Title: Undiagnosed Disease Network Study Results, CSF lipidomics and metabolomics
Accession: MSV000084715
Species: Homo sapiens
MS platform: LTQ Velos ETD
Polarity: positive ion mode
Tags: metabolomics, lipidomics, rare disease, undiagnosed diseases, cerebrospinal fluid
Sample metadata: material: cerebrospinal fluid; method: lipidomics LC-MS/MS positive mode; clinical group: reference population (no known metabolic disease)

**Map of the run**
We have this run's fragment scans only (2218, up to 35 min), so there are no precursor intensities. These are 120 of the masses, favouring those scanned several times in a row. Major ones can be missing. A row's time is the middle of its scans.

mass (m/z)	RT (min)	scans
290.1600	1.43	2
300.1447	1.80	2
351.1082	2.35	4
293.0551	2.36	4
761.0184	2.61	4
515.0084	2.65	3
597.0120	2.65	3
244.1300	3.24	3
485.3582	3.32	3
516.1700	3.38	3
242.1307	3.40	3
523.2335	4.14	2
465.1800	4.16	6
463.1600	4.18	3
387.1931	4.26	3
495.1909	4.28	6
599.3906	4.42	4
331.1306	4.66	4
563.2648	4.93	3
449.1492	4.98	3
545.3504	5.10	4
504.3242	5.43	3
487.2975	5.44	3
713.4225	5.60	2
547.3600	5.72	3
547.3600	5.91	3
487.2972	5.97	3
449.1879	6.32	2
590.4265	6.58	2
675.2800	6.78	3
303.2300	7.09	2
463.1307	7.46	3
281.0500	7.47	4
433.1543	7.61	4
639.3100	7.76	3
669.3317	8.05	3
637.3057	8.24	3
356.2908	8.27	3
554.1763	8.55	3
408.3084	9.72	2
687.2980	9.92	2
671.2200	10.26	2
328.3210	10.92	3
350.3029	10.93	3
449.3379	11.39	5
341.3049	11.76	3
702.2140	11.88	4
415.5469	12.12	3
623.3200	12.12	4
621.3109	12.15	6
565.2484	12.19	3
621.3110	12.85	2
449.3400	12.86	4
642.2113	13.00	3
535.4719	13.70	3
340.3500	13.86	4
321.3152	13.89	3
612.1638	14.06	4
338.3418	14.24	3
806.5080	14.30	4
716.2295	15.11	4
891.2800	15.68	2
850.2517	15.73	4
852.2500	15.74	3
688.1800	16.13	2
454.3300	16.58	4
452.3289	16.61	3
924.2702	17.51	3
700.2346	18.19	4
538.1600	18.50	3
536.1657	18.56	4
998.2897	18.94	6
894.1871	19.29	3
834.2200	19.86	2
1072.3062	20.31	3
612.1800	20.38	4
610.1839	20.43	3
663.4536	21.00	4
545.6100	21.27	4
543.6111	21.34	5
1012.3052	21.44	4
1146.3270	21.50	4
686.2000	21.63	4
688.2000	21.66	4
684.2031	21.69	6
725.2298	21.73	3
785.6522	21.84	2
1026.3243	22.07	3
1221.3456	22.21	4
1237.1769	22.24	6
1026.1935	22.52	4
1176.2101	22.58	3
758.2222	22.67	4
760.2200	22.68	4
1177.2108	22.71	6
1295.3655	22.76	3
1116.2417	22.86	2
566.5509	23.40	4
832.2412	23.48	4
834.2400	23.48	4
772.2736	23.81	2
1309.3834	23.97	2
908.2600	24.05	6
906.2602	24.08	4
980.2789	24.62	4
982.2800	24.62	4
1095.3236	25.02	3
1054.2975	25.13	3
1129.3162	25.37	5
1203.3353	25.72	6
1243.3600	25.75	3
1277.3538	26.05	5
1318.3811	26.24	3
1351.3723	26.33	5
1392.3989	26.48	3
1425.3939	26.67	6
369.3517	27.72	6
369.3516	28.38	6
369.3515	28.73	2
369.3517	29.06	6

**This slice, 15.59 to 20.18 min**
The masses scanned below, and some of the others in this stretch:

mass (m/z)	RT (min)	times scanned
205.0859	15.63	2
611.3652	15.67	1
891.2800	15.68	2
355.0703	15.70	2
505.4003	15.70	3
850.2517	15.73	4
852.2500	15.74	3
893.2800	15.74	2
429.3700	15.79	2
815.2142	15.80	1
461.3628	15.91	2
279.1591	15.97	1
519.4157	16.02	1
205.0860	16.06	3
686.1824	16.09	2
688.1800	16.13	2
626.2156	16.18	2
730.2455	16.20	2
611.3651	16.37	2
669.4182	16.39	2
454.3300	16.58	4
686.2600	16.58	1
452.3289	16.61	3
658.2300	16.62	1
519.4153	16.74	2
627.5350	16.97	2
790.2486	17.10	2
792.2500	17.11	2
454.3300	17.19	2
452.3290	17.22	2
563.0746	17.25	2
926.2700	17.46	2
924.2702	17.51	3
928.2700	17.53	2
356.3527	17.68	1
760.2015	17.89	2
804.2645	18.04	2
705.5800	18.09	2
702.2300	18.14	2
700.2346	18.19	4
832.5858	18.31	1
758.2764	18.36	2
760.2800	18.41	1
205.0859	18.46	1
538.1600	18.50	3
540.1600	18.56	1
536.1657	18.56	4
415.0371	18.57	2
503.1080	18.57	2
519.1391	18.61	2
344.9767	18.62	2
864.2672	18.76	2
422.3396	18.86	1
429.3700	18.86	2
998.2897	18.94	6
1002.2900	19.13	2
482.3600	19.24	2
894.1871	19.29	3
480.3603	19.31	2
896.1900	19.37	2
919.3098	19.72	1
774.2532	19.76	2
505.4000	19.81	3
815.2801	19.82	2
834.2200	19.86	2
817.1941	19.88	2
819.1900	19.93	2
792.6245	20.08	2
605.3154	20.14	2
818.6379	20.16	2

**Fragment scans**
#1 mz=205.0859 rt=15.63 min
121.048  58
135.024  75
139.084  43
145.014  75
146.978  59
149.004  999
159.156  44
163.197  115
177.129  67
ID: Ion formula probably C12H13O3+. This scan alone may not settle the call. Some main peaks are unassigned, so the spectrum may be mixed.

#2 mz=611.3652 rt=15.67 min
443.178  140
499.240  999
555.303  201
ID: Ion formula probably C40H52O3P+. Estimated probability 0.66. Likely class: Benzene and substituted derivatives.
Candidates for C40H51O3P [M+H]+, with the chance of each:
10% CC(C)(C)c1ccc(OP(Oc2ccc(-c3ccccc3)cc2)Oc2ccc(C(C)(C)C)cc2C(C)(C)C)c(C(C)(C)C)c1 (in silico)
90% something else
Fragment ions:
443.178 C28H28O3P+
499.240 C32H36O3P+
555.303 C36H44O3P+

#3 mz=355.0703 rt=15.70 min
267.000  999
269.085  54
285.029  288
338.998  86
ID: Reads as siloxane background ion. Estimated probability 0.95.

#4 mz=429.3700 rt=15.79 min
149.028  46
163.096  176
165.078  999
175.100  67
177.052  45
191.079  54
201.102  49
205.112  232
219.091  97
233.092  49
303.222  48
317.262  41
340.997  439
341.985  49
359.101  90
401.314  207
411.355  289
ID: Ion formula probably C29H49O2+. This scan alone may not settle the call. Some main peaks are unassigned, so the spectrum may be mixed.

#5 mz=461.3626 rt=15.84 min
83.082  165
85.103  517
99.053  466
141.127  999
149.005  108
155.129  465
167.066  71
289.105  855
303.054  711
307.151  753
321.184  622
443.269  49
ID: Ion formula probably C29H49O4+. This scan alone may not settle the call. Some main peaks are unassigned, so the spectrum may be mixed.

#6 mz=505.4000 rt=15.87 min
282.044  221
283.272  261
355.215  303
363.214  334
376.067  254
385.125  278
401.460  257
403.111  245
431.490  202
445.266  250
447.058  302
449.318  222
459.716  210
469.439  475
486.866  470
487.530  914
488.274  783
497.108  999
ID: Ion formula probably C30H53N2O4+. This scan alone may not settle the call. Some main peaks are unassigned, so the spectrum may be mixed.

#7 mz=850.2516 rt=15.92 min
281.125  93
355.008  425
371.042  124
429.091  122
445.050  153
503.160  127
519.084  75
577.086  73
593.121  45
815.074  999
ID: Reads as siloxane background ion. This scan alone may not settle the call. Estimated probability 0.93.

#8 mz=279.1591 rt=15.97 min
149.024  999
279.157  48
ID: C16H23O4+; most likely C16H22O4 as [M+H]+. No structure assigned. Estimated probability 0.84. Likely class: Benzene and substituted derivatives.
Fragment ions:
149.024 C8H5O3+
279.157 precursor

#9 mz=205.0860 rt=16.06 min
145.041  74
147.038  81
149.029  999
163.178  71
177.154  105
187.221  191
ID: Ion formula probably C12H13O3+. This scan alone may not settle the call. Some main peaks are unassigned, so the spectrum may be mixed.

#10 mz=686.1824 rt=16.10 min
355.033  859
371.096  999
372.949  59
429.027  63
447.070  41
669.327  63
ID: Reads as siloxane background ion. This scan alone may not settle the call. Estimated probability 0.93.

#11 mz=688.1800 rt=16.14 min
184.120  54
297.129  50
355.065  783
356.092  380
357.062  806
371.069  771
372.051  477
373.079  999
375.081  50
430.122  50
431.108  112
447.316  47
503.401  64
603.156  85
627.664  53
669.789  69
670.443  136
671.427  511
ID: Reads as siloxane background ion. This scan alone may not settle the call. Estimated probability 0.93.

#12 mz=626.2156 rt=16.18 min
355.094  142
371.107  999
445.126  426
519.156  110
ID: Reads as siloxane background ion. This scan alone may not settle the call. Estimated probability 0.93.

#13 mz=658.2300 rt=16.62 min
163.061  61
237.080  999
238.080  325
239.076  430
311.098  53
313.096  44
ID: Tentative formulas, best first: C36H36NO11+ 0.10. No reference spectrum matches.

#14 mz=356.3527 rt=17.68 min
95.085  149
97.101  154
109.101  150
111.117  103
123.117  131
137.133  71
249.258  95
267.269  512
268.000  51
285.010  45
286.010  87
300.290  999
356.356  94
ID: C22H46NO2+; most likely C22H45NO2 as [M+H]+. No structure assigned. Estimated probability 0.77.
Fragment ions:
95.085 C7H11+
97.101 C7H13+
109.101 C8H13+
111.117 C8H15+
123.117 C9H15+
137.133 C10H17+
267.269 C18H35O+
300.290 C18H38NO2+
356.356 precursor

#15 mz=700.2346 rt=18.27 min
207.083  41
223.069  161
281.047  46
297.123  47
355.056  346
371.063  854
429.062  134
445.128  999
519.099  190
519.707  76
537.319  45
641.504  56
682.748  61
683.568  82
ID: Reads as siloxane background ion. This scan alone may not settle the call. Estimated probability 0.93.

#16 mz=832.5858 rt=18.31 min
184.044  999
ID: Ion formula probably C48H83NO8P+. This scan alone may not settle the call.

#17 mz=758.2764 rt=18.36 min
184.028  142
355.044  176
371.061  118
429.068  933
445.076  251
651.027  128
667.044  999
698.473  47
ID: Reads as siloxane background ion. This scan alone may not settle the call. Estimated probability 0.93.

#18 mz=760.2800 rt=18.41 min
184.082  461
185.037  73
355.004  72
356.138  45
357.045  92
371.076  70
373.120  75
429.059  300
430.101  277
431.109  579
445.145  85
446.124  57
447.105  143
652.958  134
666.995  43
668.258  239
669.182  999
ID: Reads as siloxane background ion. This scan alone may not settle the call. Estimated probability 0.82.

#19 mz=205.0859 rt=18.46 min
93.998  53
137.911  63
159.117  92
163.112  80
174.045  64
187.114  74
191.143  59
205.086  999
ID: Ion formula probably C12H13O3+. This scan alone may not settle the call.

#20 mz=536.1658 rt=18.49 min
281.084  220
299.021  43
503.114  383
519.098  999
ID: Reads as siloxane background ion. This scan alone may not settle the call. Estimated probability 0.93.

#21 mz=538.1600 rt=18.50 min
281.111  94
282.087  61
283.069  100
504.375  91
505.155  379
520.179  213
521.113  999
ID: Tentative formulas, best first: C24H28NO13+ 0.12. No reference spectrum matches.

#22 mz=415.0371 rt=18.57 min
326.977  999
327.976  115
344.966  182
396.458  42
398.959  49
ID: Reads as inorganic or metal-containing ion. This scan alone may not settle the call. Estimated probability 0.78.

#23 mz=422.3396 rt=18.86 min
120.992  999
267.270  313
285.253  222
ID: Tentative formulas, best first: C22H49NO4P+ 0.09. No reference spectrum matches.

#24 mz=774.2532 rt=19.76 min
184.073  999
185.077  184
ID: Reads as siloxane background ion. This scan alone may not settle the call. Estimated probability 0.93.

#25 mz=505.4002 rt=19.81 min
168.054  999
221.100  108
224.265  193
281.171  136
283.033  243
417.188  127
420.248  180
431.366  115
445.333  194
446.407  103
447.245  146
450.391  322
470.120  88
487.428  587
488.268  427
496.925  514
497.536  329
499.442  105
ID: Ion formula probably C30H53N2O4+. This scan alone may not settle the call.

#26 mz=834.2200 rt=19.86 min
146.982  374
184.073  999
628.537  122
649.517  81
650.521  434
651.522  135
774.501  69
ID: Reads as siloxane background ion. This scan alone may not settle the call. Estimated probability 0.93.

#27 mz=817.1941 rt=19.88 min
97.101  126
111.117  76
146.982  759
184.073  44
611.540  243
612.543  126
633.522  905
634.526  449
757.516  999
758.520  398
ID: Small ions: 111.117 C8H15+, 97.101 C7H13+. No formula scored well. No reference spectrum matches.

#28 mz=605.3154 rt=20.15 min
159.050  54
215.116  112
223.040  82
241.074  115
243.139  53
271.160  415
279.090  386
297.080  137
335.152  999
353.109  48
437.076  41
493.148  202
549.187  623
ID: The ion is C33H51O6P2+. This scan alone may not settle the call.

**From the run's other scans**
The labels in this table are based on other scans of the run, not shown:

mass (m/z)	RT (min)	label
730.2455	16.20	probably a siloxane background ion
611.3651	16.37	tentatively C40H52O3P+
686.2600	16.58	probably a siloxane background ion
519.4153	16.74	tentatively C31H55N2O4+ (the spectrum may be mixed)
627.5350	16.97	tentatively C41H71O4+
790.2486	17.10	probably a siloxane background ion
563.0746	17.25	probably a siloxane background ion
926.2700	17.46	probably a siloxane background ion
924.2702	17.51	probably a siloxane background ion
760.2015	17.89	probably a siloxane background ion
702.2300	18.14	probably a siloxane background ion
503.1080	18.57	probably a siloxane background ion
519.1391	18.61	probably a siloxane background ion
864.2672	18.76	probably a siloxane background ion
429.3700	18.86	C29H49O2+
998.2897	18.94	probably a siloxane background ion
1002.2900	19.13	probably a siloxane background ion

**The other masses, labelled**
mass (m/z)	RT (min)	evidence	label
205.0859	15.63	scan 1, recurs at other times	tentatively C12H13O3+ (the spectrum may be mixed) (perhaps background, or a peak's tail)
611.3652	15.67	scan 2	tentatively C40H52O3P+
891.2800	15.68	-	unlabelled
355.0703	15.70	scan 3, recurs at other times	probably a siloxane background ion (perhaps background, or a peak's tail)
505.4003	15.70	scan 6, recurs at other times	tentatively C30H53N2O4+ (the spectrum may be mixed) (perhaps background, or a peak's tail)
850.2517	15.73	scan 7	probably a siloxane background ion
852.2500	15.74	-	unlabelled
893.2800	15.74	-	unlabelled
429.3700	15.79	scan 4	tentatively C29H49O2+ (the spectrum may be mixed)
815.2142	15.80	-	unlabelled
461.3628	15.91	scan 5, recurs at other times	tentatively C29H49O4+ (the spectrum may be mixed) (perhaps background, or a peak's tail)
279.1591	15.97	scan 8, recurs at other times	probably C16H22O4 [M+H]+ (perhaps background, or a peak's tail)
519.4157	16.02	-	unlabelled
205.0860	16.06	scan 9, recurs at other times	tentatively C12H13O3+ (the spectrum may be mixed) (perhaps background, or a peak's tail)
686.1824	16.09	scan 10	probably a siloxane background ion
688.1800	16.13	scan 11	probably a siloxane background ion
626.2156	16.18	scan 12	probably a siloxane background ion
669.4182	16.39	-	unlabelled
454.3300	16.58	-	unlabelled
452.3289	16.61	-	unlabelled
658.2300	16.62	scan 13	unlabelled
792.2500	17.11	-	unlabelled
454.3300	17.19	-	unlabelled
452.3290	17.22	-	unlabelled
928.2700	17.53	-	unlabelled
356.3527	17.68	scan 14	probably C22H45NO2 [M+H]+
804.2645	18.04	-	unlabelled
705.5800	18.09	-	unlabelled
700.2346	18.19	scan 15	probably a siloxane background ion
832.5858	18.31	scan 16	tentatively C48H83NO8P+
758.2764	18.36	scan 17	probably a siloxane background ion
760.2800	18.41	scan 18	probably a siloxane background ion
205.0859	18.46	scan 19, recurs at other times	tentatively C12H13O3+ (perhaps background, or a peak's tail)
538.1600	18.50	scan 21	unlabelled
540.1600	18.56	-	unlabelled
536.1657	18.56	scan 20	probably a siloxane background ion
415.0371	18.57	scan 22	probably an inorganic or metal-containing ion
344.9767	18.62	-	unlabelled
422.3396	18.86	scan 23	unlabelled
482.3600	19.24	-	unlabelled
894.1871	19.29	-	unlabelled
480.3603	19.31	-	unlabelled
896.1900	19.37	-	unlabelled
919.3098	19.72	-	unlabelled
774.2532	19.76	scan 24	probably a siloxane background ion
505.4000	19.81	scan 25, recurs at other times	tentatively C30H53N2O4+ (perhaps background, or a peak's tail)
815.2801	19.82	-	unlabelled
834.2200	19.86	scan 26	probably a siloxane background ion
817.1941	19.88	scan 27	unlabelled
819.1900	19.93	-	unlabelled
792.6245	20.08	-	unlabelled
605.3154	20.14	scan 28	probably C33H51O6P2+
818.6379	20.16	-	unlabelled